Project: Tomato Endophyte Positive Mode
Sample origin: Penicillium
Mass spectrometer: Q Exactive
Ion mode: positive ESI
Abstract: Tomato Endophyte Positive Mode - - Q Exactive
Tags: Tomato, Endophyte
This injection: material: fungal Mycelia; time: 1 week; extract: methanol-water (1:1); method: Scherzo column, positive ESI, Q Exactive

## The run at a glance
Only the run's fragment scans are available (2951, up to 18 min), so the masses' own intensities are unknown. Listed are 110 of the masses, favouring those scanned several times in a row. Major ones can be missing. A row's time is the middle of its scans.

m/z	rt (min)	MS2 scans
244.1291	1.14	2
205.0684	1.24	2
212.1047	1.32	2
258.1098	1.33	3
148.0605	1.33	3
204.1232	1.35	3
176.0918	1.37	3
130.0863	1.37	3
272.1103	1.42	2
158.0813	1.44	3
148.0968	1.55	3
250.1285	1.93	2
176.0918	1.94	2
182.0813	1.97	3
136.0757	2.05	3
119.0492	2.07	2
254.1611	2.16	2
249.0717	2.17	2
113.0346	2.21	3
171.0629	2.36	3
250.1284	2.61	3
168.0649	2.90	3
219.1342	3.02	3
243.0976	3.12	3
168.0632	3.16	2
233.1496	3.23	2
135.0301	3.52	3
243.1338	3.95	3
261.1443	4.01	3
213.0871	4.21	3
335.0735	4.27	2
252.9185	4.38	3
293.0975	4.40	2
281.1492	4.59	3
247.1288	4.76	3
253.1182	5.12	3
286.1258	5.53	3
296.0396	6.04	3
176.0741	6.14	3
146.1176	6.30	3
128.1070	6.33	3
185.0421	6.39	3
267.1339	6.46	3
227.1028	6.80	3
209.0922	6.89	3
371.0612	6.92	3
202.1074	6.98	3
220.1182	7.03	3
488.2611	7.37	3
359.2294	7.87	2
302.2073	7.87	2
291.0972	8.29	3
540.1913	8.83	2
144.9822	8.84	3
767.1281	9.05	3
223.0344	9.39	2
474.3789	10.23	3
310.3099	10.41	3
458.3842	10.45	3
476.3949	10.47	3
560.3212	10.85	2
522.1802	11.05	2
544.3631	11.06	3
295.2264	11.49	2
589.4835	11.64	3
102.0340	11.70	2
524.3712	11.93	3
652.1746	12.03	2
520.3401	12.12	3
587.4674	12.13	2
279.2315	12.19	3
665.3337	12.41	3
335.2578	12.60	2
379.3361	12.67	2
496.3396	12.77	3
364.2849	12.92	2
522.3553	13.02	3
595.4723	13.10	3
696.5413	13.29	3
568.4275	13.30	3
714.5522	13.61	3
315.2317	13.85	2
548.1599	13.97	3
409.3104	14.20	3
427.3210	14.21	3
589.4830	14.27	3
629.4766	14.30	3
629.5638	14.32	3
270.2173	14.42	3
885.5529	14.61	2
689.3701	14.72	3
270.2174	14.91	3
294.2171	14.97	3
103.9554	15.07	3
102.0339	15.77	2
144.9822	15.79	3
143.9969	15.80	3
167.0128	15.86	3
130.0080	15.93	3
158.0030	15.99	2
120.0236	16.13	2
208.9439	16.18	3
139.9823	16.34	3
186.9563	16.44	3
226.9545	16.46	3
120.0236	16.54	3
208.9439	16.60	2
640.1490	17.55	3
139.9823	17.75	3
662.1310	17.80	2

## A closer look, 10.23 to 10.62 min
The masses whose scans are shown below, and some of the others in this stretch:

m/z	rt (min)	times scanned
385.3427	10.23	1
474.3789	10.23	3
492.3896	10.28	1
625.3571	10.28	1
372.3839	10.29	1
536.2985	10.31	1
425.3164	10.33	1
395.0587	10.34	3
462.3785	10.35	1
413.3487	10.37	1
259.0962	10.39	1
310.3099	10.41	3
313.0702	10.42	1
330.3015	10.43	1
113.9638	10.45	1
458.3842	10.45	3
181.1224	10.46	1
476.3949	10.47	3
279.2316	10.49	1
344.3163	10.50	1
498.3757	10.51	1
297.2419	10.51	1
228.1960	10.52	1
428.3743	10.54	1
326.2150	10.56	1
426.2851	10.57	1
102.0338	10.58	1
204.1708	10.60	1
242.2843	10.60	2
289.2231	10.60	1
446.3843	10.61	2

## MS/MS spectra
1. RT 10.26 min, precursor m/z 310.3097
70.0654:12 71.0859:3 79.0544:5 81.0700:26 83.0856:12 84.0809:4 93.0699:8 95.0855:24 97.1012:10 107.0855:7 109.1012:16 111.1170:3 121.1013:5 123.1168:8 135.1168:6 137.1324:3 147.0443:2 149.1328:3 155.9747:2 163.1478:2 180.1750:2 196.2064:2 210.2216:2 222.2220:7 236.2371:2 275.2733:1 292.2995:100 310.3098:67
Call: Composition C20H40NO+; not identified further. Estimated probability 0.99.
Annotated peaks: m/z 310.3098 precursor | m/z 292.2995 C20H38N+ loss of H2O | m/z 222.2220 C15H28N+ loss of C5H12O | m/z 135.1168 C10H15+ | m/z 123.1168 C9H15+ | m/z 121.1013 C9H13+ | m/z 109.1012 C8H13+ | m/z 107.0855 C8H11+ | m/z 97.1012 C7H13+ | m/z 95.0855 C7H11+ | m/z 93.0699 C7H9+ | m/z 83.0856 C6H11+ | m/z 81.0700 C6H9+ | m/z 79.0544 C6H7+ | m/z 70.0654 C4H8N+
Chance of each structure for C20H39NO [M+H]+: 2-aminoicos-11-en-3-one, CCCCCCCCC=CCCCCCCCC(=O)C(C)N (16%) | other (84%)

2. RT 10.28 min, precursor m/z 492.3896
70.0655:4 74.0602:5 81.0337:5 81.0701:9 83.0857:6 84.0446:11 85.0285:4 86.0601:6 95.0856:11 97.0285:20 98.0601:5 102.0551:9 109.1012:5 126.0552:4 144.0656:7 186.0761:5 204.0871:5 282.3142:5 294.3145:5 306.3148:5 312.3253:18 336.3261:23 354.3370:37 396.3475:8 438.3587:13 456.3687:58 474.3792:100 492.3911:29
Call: Likely formula C26H53NO7 ([M+H]+, ion C26H54NO7+). Estimated probability 0.97.
Annotated peaks: m/z 492.3911 precursor | m/z 474.3792 C26H52NO6+ loss of H2O | m/z 456.3687 C26H50NO5+ loss of 2 H2O | m/z 438.3587 C26H48NO4+ loss of 3 H2O | m/z 396.3475 C24H46NO3+ | m/z 354.3370 C22H44NO2+ | m/z 312.3253 C20H42NO+ | m/z 204.0871 C8H14NO5+ | m/z 186.0761 C8H12NO4+ | m/z 144.0656 C6H10NO3+ | m/z 109.1012 C8H13+ | m/z 102.0551 C4H8NO2+ | m/z 98.0601 C5H8NO+ | m/z 97.0285 C5H5O2+ | m/z 95.0856 C7H11+ | m/z 86.0601 C4H8NO+ | m/z 85.0285 C4H5O2+ | m/z 84.0446 C4H6NO+ | m/z 83.0857 C6H11+ | m/z 81.0701 C6H9+ | m/z 81.0337 C5H5O+ | m/z 74.0602 C3H8NO+

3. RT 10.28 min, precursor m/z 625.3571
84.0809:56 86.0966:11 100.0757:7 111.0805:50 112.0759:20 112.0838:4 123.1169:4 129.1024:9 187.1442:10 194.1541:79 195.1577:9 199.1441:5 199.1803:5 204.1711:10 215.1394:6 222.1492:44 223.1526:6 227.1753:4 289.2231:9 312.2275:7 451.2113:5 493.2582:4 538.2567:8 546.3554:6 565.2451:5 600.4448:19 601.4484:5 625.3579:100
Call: Fragments with one fitting formula: 129.1024 C6H13N2O+, 123.1169 C9H15+, 112.0759 C6H10NO+, 111.0805 C7H11O+, 100.0757 C5H10NO+, 86.0966 C5H12N+, 84.0809 C5H10N+. No confident formula. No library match.

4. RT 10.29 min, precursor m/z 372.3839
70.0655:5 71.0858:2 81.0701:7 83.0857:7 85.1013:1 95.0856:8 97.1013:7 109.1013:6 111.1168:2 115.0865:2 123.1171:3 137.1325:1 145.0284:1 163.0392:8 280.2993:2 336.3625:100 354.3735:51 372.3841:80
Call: Likely formula C23H49NO2 ([M+H]+, ion C23H50NO2+). Estimated probability 0.99.
Annotated peaks: m/z 372.3841 precursor | m/z 354.3735 C23H48NO+ loss of H2O | m/z 336.3625 C23H46N+ loss of 2 H2O | m/z 109.1013 C8H13+ | m/z 97.1013 C7H13+ | m/z 95.0856 C7H11+ | m/z 83.0857 C6H11+ | m/z 81.0701 C6H9+ | m/z 70.0655 C4H8N+

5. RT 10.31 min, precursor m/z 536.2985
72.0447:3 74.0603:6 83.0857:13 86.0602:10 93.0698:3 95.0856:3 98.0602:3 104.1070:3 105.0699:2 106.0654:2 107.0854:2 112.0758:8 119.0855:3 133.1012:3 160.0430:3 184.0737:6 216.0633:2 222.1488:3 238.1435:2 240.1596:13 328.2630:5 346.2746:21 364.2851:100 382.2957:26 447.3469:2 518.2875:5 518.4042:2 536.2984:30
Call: Formula candidates: C25H47NO9P+, score 0.80; C30H43NNaO6+, score 0.10. Top candidate: [M+H]+ of C25H46NO9P. If C25H47NO9P+: peaks explained: 518.2875 C25H45NO8P+, 382.2957 C22H40NO4+, 364.2851 C22H38NO3+, 346.2746 C22H36NO2+, 328.2630 C22H34NO+, 240.1596 C13H22NO3+, 184.0737 C5H15NO4P+, 112.0758 C6H10NO+, 86.0602 C4H8NO+, 83.0857 C6H11+, 74.0603 C3H8NO+. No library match.

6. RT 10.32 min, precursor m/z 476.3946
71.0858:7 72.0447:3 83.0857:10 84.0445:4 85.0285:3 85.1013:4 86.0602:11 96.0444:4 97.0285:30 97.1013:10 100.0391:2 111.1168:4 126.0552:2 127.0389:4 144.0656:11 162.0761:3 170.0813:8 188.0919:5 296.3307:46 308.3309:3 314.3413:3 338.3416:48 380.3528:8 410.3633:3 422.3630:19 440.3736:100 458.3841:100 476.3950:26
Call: Likely formula C26H53NO6 ([M+H]+, ion C26H54NO6+). Estimated probability 0.98.
Annotated peaks: m/z 476.3950 precursor | m/z 458.3841 C26H52NO5+ loss of H2O | m/z 440.3736 C26H50NO4+ loss of 2 H2O | m/z 422.3630 C26H48NO3+ loss of 3 H2O | m/z 380.3528 C24H46NO2+ | m/z 338.3416 C22H44NO+ | m/z 296.3307 C20H42N+ | m/z 188.0919 C8H14NO4+ | m/z 170.0813 C8H12NO3+ | m/z 144.0656 C6H10NO3+ | m/z 97.1013 C7H13+ | m/z 97.0285 C5H5O2+ | m/z 86.0602 C4H8NO+ | m/z 84.0445 C4H6NO+ | m/z 83.0857 C6H11+ | m/z 71.0858 C5H11+
Chance of each structure for C26H53NO6 [M+H]+: CCCCCCCCCCCCCCCCCC(O)C(C)NC(C=O)C(O)C(O)C(O)CO (in silico) (10%) | CCCCCCCCCCCCCCCCCCC(O)CNC(C=O)C(O)C(O)C(O)CO (in silico) (4%) | other (86%)

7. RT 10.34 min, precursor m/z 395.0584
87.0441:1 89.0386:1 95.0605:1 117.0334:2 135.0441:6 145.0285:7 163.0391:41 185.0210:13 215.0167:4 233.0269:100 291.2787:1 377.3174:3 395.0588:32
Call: [M+Na]+ of C15H16O11; a weak lead is 2-O-caffeoylglucaric acid, O=C(C=Cc1ccc(O)c(O)c1)OC(C(=O)O)C(O)C(O)C(O)C(=O)O or something close to it. Estimated probability 0.53.
Annotated peaks: m/z 395.0588 precursor | m/z 233.0269 C6H10NaO8+ | m/z 215.0167 C6H8NaO7+ | m/z 185.0210 C9H6NaO3+ | m/z 163.0391 C9H7O3+ | m/z 145.0285 C9H5O2+ | m/z 135.0441 C8H7O2+
Chance of each structure for C15H16O11 [M+Na]+: 2-O-caffeoylglucaric acid, O=C(C=Cc1ccc(O)c(O)c1)OC(C(=O)O)C(O)C(O)C(O)C(=O)O (40%) | O=C(C=Cc1ccc(O)c(O)c1)OC(=O)C(O)C(O)C(O)C(O)C(=O)O (4%) | other (56%)

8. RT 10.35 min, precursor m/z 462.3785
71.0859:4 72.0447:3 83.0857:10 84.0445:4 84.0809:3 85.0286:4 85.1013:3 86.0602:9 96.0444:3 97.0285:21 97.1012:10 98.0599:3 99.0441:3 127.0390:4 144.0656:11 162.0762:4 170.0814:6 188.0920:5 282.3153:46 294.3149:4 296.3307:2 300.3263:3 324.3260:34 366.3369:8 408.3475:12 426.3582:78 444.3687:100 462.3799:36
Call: Likely formula C25H51NO6 ([M+H]+, ion C25H52NO6+). Estimated probability 0.84.
Annotated peaks: m/z 462.3799 precursor | m/z 444.3687 C25H50NO5+ loss of H2O | m/z 426.3582 C25H48NO4+ loss of 2 H2O | m/z 408.3475 C25H46NO3+ loss of 3 H2O | m/z 366.3369 C23H44NO2+ | m/z 324.3260 C21H42NO+ | m/z 294.3149 C20H40N+ | m/z 282.3153 C19H40N+ | m/z 188.0920 C8H14NO4+ | m/z 170.0814 C8H12NO3+ | m/z 144.0656 C6H10NO3+ | m/z 127.0390 C6H7O3+ | m/z 97.1012 C7H13+ | m/z 97.0285 C5H5O2+ | m/z 86.0602 C4H8NO+ | m/z 84.0445 C4H6NO+ | m/z 83.0857 C6H11+ | m/z 71.0859 C5H11+

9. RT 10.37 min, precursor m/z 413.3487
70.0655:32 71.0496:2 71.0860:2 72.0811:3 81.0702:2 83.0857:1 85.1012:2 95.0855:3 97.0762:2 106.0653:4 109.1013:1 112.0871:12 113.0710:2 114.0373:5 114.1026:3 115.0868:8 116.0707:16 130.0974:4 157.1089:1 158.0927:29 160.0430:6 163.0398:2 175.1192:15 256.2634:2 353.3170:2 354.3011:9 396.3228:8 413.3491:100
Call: Level 2: C16:0 N-Acyl Arginine | C22H44N4O3 | [M+H]+ | CCCCCCCCCCCCCCCC(=O)NC(CCCN=C(N)N)C(=O)O Chain isomers are possible.
Annotated peaks: m/z 413.3491 precursor | m/z 396.3228 C22H42N3O3+ loss of NH3 | m/z 354.3011 C21H40NO3+ loss of CH5N3 | m/z 353.3170 C21H41N2O2+ loss of CH4N2O | m/z 256.2634 C16H34NO+ | m/z 175.1192 C6H15N4O2+ | m/z 158.0927 C6H12N3O2+ | m/z 157.1089 C6H13N4O+ | m/z 130.0974 C5H12N3O+ | m/z 116.0707 C5H10NO2+ | m/z 115.0868 C5H11N2O+ | m/z 114.1026 C5H12N3+ | m/z 113.0710 C5H9N2O+ | m/z 112.0871 C5H10N3+ | m/z 109.1013 C8H13+ | m/z 97.0762 C5H9N2+ | m/z 95.0855 C7H11+ | m/z 85.1012 C6H13+ | m/z 83.0857 C6H11+ | m/z 81.0702 C6H9+ | m/z 72.0811 C4H10N+ | m/z 71.0860 C5H11+ | m/z 71.0496 C4H7O+ | m/z 70.0655 C4H8N+

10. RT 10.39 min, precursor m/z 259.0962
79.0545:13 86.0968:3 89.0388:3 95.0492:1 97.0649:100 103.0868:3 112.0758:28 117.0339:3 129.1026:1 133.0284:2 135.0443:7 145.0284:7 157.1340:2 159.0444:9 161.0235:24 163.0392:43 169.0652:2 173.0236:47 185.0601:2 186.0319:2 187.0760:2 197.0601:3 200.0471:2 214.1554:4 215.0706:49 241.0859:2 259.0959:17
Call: Composition C15H15O4+; not identified further. Estimated probability 0.99.
Annotated peaks: m/z 259.0959 precursor | m/z 215.0706 C13H11O3+ loss of C2H4O | m/z 163.0392 C9H7O3+ loss of C6H8O | m/z 161.0235 C9H5O3+ loss of C6H10O | m/z 159.0444 C10H7O2+ | m/z 145.0284 C9H5O2+ | m/z 135.0443 C8H7O2+ | m/z 97.0649 C6H9O+ | m/z 79.0545 C6H7+

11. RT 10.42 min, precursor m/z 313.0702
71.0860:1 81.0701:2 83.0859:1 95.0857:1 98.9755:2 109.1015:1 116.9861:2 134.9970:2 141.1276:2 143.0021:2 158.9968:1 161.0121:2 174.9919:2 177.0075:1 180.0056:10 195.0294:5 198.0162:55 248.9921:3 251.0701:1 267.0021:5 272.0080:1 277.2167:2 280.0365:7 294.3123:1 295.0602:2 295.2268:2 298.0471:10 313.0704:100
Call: Composition C17H13O6+; not identified further. Estimated probability 0.97.
Annotated peaks: m/z 313.0704 precursor | m/z 298.0471 C16H10O6+• | m/z 295.0602 C17H11O5+ loss of H2O | m/z 198.0162 C8H6O6+• | m/z 195.0294 C9H7O5+

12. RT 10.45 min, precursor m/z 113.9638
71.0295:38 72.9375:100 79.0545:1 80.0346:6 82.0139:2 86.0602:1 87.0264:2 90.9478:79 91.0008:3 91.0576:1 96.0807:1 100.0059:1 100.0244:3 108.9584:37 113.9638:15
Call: Reads as iron adduct ion (FeC2H4NO+). Estimated probability 0.97.

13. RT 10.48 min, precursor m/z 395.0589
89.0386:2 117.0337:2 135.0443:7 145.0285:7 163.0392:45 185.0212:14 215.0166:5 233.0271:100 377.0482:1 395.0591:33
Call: [M+Na]+ of C15H16O11; a weak lead is 2-O-caffeoylglucaric acid, O=C(C=Cc1ccc(O)c(O)c1)OC(C(=O)O)C(O)C(O)C(O)C(=O)O or something close to it. Estimated probability 0.53. Likely class: Organooxygen compounds.
Annotated peaks: m/z 395.0591 precursor | m/z 233.0271 C6H10NaO8+ | m/z 215.0166 C6H8NaO7+ | m/z 185.0212 C9H6NaO3+ | m/z 163.0392 C9H7O3+ | m/z 145.0285 C9H5O2+ | m/z 135.0443 C8H7O2+
Chance of each structure for C15H16O11 [M+Na]+: 2-O-caffeoylglucaric acid, O=C(C=Cc1ccc(O)c(O)c1)OC(C(=O)O)C(O)C(O)C(O)C(=O)O (40%) | O=C(C=Cc1ccc(O)c(O)c1)OC(=O)C(O)C(O)C(O)C(O)C(=O)O (4%) | other (56%)

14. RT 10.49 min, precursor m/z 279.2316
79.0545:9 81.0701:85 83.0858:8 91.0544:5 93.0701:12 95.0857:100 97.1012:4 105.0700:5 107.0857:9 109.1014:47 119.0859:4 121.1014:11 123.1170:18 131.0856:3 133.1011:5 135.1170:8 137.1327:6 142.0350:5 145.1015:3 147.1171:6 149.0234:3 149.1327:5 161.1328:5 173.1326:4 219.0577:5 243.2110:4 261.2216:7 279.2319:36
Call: C18H30O2, seen as [M+H]+: FA 18:3.
Annotated peaks: m/z 279.2319 precursor | m/z 261.2216 C18H29O+ loss of H2O | m/z 243.2110 C18H27+ loss of 2 H2O | m/z 161.1328 C12H17+ | m/z 149.1327 C11H17+ | m/z 147.1171 C11H15+ | m/z 145.1015 C11H13+ | m/z 137.1327 C10H17+ | m/z 135.1170 C10H15+ | m/z 133.1011 C10H13+ | m/z 131.0856 C10H11+ | m/z 123.1170 C9H15+ | m/z 121.1014 C9H13+ | m/z 119.0859 C9H11+ | m/z 109.1014 C8H13+ | m/z 107.0857 C8H11+ | m/z 105.0700 C8H9+ | m/z 97.1012 C7H13+ | m/z 95.0857 C7H11+ | m/z 93.0701 C7H9+ | m/z 91.0544 C7H7+ | m/z 83.0858 C6H11+ | m/z 81.0701 C6H9+ | m/z 79.0545 C6H7+

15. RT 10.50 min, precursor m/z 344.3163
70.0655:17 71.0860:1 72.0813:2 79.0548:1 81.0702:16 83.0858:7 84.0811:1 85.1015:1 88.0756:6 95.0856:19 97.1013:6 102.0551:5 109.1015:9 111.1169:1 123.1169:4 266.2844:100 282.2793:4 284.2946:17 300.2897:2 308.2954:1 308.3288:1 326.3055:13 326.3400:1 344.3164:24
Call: [M+H]+ of Cer 20:0;O2, C20H41NO3. Estimated probability 0.96.
Annotated peaks: m/z 344.3164 precursor | m/z 326.3055 C20H40NO2+ loss of H2O | m/z 284.2946 C18H38NO+ loss of C2H4O2 | m/z 282.2793 C18H36NO+ loss of C2H6O2 | m/z 266.2844 C18H36N+ loss of C2H6O3 | m/z 109.1015 C8H13+ | m/z 102.0551 C4H8NO2+ | m/z 97.1013 C7H13+ | m/z 95.0856 C7H11+ | m/z 88.0756 C4H10NO+ | m/z 83.0858 C6H11+ | m/z 81.0702 C6H9+ | m/z 70.0655 C4H8N+

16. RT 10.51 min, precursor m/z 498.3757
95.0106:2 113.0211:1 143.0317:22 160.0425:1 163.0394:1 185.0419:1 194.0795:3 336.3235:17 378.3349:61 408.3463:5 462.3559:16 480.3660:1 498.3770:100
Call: Appears at about the same time as scan 6, and the two masses fit one molecule, C26H53NO6, as [M+H]+ there and [M+Na]+ here. That would make the ion C26H53NNaO6+.
Annotated peaks: m/z 498.3770 precursor | m/z 378.3349 C22H45NNaO2+ | m/z 336.3235 C20H43NNaO+ | m/z 143.0317 C4H8NaO4+

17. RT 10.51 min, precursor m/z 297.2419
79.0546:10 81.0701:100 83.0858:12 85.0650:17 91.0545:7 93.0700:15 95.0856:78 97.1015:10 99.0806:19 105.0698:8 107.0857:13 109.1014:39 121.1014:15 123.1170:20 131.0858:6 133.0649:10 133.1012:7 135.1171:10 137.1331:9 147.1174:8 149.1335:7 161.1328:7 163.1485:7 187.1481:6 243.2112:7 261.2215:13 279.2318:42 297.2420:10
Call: Composition C18H33O3+; not identified further. Estimated probability 1.00.
Annotated peaks: m/z 297.2420 precursor | m/z 279.2318 C18H31O2+ loss of H2O | m/z 261.2215 C18H29O+ loss of 2 H2O | m/z 243.2112 C18H27+ loss of 3 H2O | m/z 163.1485 C12H19+ | m/z 161.1328 C12H17+ | m/z 149.1335 C11H17+ | m/z 147.1174 C11H15+ | m/z 137.1331 C10H17+ | m/z 135.1171 C10H15+ | m/z 133.1012 C10H13+ | m/z 133.0649 C9H9O+ | m/z 131.0858 C10H11+ | m/z 123.1170 C9H15+ | m/z 121.1014 C9H13+ | m/z 109.1014 C8H13+ | m/z 107.0857 C8H11+ | m/z 105.0698 C8H9+ | m/z 99.0806 C6H11O+ | m/z 97.1015 C7H13+ | m/z 95.0856 C7H11+ | m/z 93.0700 C7H9+ | m/z 91.0545 C7H7+ | m/z 85.0650 C5H9O+ | m/z 83.0858 C6H11+ | m/z 81.0701 C6H9+ | m/z 79.0546 C6H7+

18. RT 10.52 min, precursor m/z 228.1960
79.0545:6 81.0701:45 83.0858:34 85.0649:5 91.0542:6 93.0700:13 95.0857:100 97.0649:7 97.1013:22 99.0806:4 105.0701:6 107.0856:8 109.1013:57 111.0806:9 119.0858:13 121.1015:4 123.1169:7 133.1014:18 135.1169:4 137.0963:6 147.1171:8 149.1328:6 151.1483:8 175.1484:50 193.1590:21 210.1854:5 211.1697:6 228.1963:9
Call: Composition C13H26NO2+; not identified further. Estimated probability 1.00. Likely class: Fatty Acyls.
Annotated peaks: m/z 228.1963 precursor | m/z 211.1697 C13H23O2+ loss of NH3 | m/z 210.1854 C13H24NO+ loss of H2O | m/z 193.1590 C13H21O+ loss of H2O + NH3 | m/z 175.1484 C13H19+ loss of 2 H2O + NH3 | m/z 151.1483 C11H19+ loss of C2H7NO2 | m/z 149.1328 C11H17+ | m/z 147.1171 C11H15+ | m/z 135.1169 C10H15+ | m/z 133.1014 C10H13+ | m/z 123.1169 C9H15+ | m/z 121.1015 C9H13+ | m/z 119.0858 C9H11+ | m/z 111.0806 C7H11O+ | m/z 109.1013 C8H13+ | m/z 107.0856 C8H11+ | m/z 105.0701 C8H9+ | m/z 97.1013 C7H13+ | m/z 97.0649 C6H9O+ | m/z 95.0857 C7H11+ | m/z 93.0700 C7H9+ | m/z 91.0542 C7H7+ | m/z 85.0649 C5H9O+ | m/z 83.0858 C6H11+ | m/z 81.0701 C6H9+ | m/z 79.0545 C6H7+

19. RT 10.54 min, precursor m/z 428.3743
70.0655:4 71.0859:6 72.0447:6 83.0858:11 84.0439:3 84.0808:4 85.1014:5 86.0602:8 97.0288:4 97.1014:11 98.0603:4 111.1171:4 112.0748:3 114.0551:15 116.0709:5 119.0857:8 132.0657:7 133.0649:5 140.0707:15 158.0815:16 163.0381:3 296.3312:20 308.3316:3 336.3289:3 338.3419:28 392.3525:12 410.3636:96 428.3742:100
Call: Composition C25H50NO4+; not identified further. Estimated probability 0.99.
Annotated peaks: m/z 428.3742 precursor | m/z 410.3636 C25H48NO3+ loss of H2O | m/z 392.3525 C25H46NO2+ loss of 2 H2O | m/z 338.3419 C22H44NO+ loss of C3H6O3 | m/z 296.3312 C20H42N+ | m/z 158.0815 C7H12NO3+ | m/z 140.0707 C7H10NO2+ | m/z 133.0649 C9H9O+ | m/z 132.0657 C5H10NO3+ | m/z 119.0857 C9H11+ | m/z 116.0709 C5H10NO2+ | m/z 114.0551 C5H8NO2+ | m/z 111.1171 C8H15+ | m/z 98.0603 C5H8NO+ | m/z 97.1014 C7H13+ | m/z 86.0602 C4H8NO+ | m/z 85.1014 C6H13+ | m/z 83.0858 C6H11+ | m/z 72.0447 C3H6NO+ | m/z 71.0859 C5H11+ | m/z 70.0655 C4H8N+

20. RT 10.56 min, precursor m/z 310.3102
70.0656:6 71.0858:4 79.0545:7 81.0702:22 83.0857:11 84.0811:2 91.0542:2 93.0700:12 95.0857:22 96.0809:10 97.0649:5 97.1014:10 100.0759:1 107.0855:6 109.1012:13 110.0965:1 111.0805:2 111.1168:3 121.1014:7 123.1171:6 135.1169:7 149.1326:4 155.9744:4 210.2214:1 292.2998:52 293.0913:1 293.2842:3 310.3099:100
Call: Composition C20H40NO+; not identified further. Estimated probability 0.99.
Annotated peaks: m/z 310.3099 precursor | m/z 293.2842 C20H37O+ loss of NH3 | m/z 292.2998 C20H38N+ loss of H2O | m/z 149.1326 C11H17+ | m/z 135.1169 C10H15+ | m/z 123.1171 C9H15+ | m/z 121.1014 C9H13+ | m/z 111.1168 C8H15+ | m/z 109.1012 C8H13+ | m/z 107.0855 C8H11+ | m/z 97.1014 C7H13+ | m/z 97.0649 C6H9O+ | m/z 96.0809 C6H10N+ | m/z 95.0857 C7H11+ | m/z 93.0700 C7H9+ | m/z 83.0857 C6H11+ | m/z 81.0702 C6H9+ | m/z 79.0545 C6H7+ | m/z 71.0858 C5H11+ | m/z 70.0656 C4H8N+
Chance of each structure for C20H39NO [M+H]+: 2-aminoicos-11-en-3-one, CCCCCCCCC=CCCCCCCCC(=O)C(C)N (16%) | other (84%)

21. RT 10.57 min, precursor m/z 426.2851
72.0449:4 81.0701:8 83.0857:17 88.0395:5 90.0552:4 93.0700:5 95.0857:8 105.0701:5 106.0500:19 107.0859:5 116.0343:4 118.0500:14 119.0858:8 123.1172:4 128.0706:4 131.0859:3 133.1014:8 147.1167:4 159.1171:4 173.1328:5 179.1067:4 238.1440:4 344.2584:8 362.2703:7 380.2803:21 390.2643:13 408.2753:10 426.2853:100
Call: Composition C23H40NO6+; not identified further. Estimated probability 0.97.
Annotated peaks: m/z 426.2853 precursor | m/z 408.2753 C23H38NO5+ loss of H2O | m/z 390.2643 C23H36NO4+ loss of 2 H2O | m/z 380.2803 C22H38NO4+ loss of CH2O2 | m/z 362.2703 C22H36NO3+ loss of CH2O2 + H2O | m/z 344.2584 C22H34NO2+ | m/z 238.1440 C13H20NO3+ | m/z 179.1067 C11H15O2+ | m/z 173.1328 C13H17+ | m/z 159.1171 C12H15+ | m/z 147.1167 C11H15+ | m/z 133.1014 C10H13+ | m/z 131.0859 C10H11+ | m/z 128.0706 C6H10NO2+ | m/z 123.1172 C9H15+ | m/z 119.0858 C9H11+ | m/z 118.0500 C4H8NO3+ | m/z 116.0343 C4H6NO3+ | m/z 107.0859 C8H11+ | m/z 106.0500 C3H8NO3+ | m/z 105.0701 C8H9+ | m/z 95.0857 C7H11+ | m/z 93.0700 C7H9+ | m/z 90.0552 C3H8NO2+ | m/z 88.0395 C3H6NO2+ | m/z 83.0857 C6H11+ | m/z 81.0701 C6H9+ | m/z 72.0449 C3H6NO+

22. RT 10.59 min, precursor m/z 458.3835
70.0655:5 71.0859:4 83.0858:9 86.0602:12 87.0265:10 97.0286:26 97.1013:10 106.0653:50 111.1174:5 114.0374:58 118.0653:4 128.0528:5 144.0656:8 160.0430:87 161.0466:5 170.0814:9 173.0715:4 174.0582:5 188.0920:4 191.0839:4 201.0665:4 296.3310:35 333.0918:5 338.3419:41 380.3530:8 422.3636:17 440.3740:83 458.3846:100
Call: This mass peaks at the same time as that of scan 6, and the two masses fit one molecule, C26H53NO6, as [M+H]+ there and [M+H-H2O]+ here. The ion is then C26H52NO5+.
Annotated peaks: m/z 458.3846 precursor | m/z 440.3740 C26H50NO4+ loss of H2O | m/z 422.3636 C26H48NO3+ loss of 2 H2O | m/z 380.3530 C24H46NO2+ loss of C2H6O3 | m/z 338.3419 C22H44NO+ | m/z 296.3310 C20H42N+ | m/z 188.0920 C8H14NO4+ | m/z 170.0814 C8H12NO3+ | m/z 144.0656 C6H10NO3+ | m/z 118.0653 C8H8N+ | m/z 111.1174 C8H15+ | m/z 106.0653 C7H8N+ | m/z 97.1013 C7H13+ | m/z 97.0286 C5H5O2+ | m/z 86.0602 C4H8NO+ | m/z 83.0858 C6H11+ | m/z 71.0859 C5H11+ | m/z 70.0655 C4H8N+

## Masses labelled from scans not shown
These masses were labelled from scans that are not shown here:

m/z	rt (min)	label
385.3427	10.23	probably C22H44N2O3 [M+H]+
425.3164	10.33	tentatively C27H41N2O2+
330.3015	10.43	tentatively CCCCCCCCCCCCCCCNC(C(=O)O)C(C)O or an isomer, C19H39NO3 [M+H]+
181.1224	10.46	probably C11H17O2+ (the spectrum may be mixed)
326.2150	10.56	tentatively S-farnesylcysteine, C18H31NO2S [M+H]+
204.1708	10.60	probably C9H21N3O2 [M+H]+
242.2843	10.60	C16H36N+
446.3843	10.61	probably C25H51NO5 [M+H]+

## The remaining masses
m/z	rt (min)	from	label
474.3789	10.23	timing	probably [M+H-H2O]+ of the molecule that gives 492.3896 (C26H53NO7)
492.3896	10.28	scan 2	probably C26H53NO7 [M+H]+
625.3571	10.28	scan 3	no label
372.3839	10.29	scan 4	probably C23H49NO2 [M+H]+
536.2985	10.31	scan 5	no label
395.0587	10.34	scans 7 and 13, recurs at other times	tentatively 2-O-caffeoylglucaric acid or an isomer, C15H16O11 [M+Na]+ (perhaps background, or a peak's tail)
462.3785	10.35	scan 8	probably C25H51NO6 [M+H]+
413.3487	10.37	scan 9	putatively C16:0 N-Acyl Arginine or an isomer, C22H44N4O3 [M+H]+
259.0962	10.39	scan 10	C15H15O4+
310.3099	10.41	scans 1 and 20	C20H40NO+
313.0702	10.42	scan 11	C17H13O6+
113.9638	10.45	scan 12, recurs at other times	probably an iron adduct ion (perhaps background, or a peak's tail)
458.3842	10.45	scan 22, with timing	probably [M+H-H2O]+ of the molecule that gives 476.3949 (C26H53NO6)
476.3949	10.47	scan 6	probably C26H53NO6 [M+H]+
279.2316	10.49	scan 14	putatively FA 18:3, C18H30O2 [M+H]+
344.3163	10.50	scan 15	Cer 20:0;O2, C20H41NO3 [M+H]+
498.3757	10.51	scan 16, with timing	probably [M+Na]+ of the molecule that gives 476.3949 (C26H53NO6)
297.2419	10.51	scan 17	C18H33O3+
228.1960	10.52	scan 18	C13H26NO2+
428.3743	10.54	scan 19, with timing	probably [M+H-H2O]+ of the molecule that gives 446.3843 (C25H51NO5)
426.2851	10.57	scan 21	C23H40NO6+
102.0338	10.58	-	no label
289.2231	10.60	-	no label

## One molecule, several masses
- At 10.28 min, 2 masses probably come from one molecule, C26H53NO7: 492.3896 [M+H]+ and 474.3789 [M+H-H2O]+.
- At 10.47 min, 3 masses probably come from one molecule, C26H53NO6: 476.3949 [M+H]+, 498.3757 [M+Na]+ and 458.3842 [M+H-H2O]+.
- At 10.61 min, 2 masses probably come from one molecule, C25H51NO5: 446.3843 [M+H]+ and 428.3743 [M+H-H2O]+.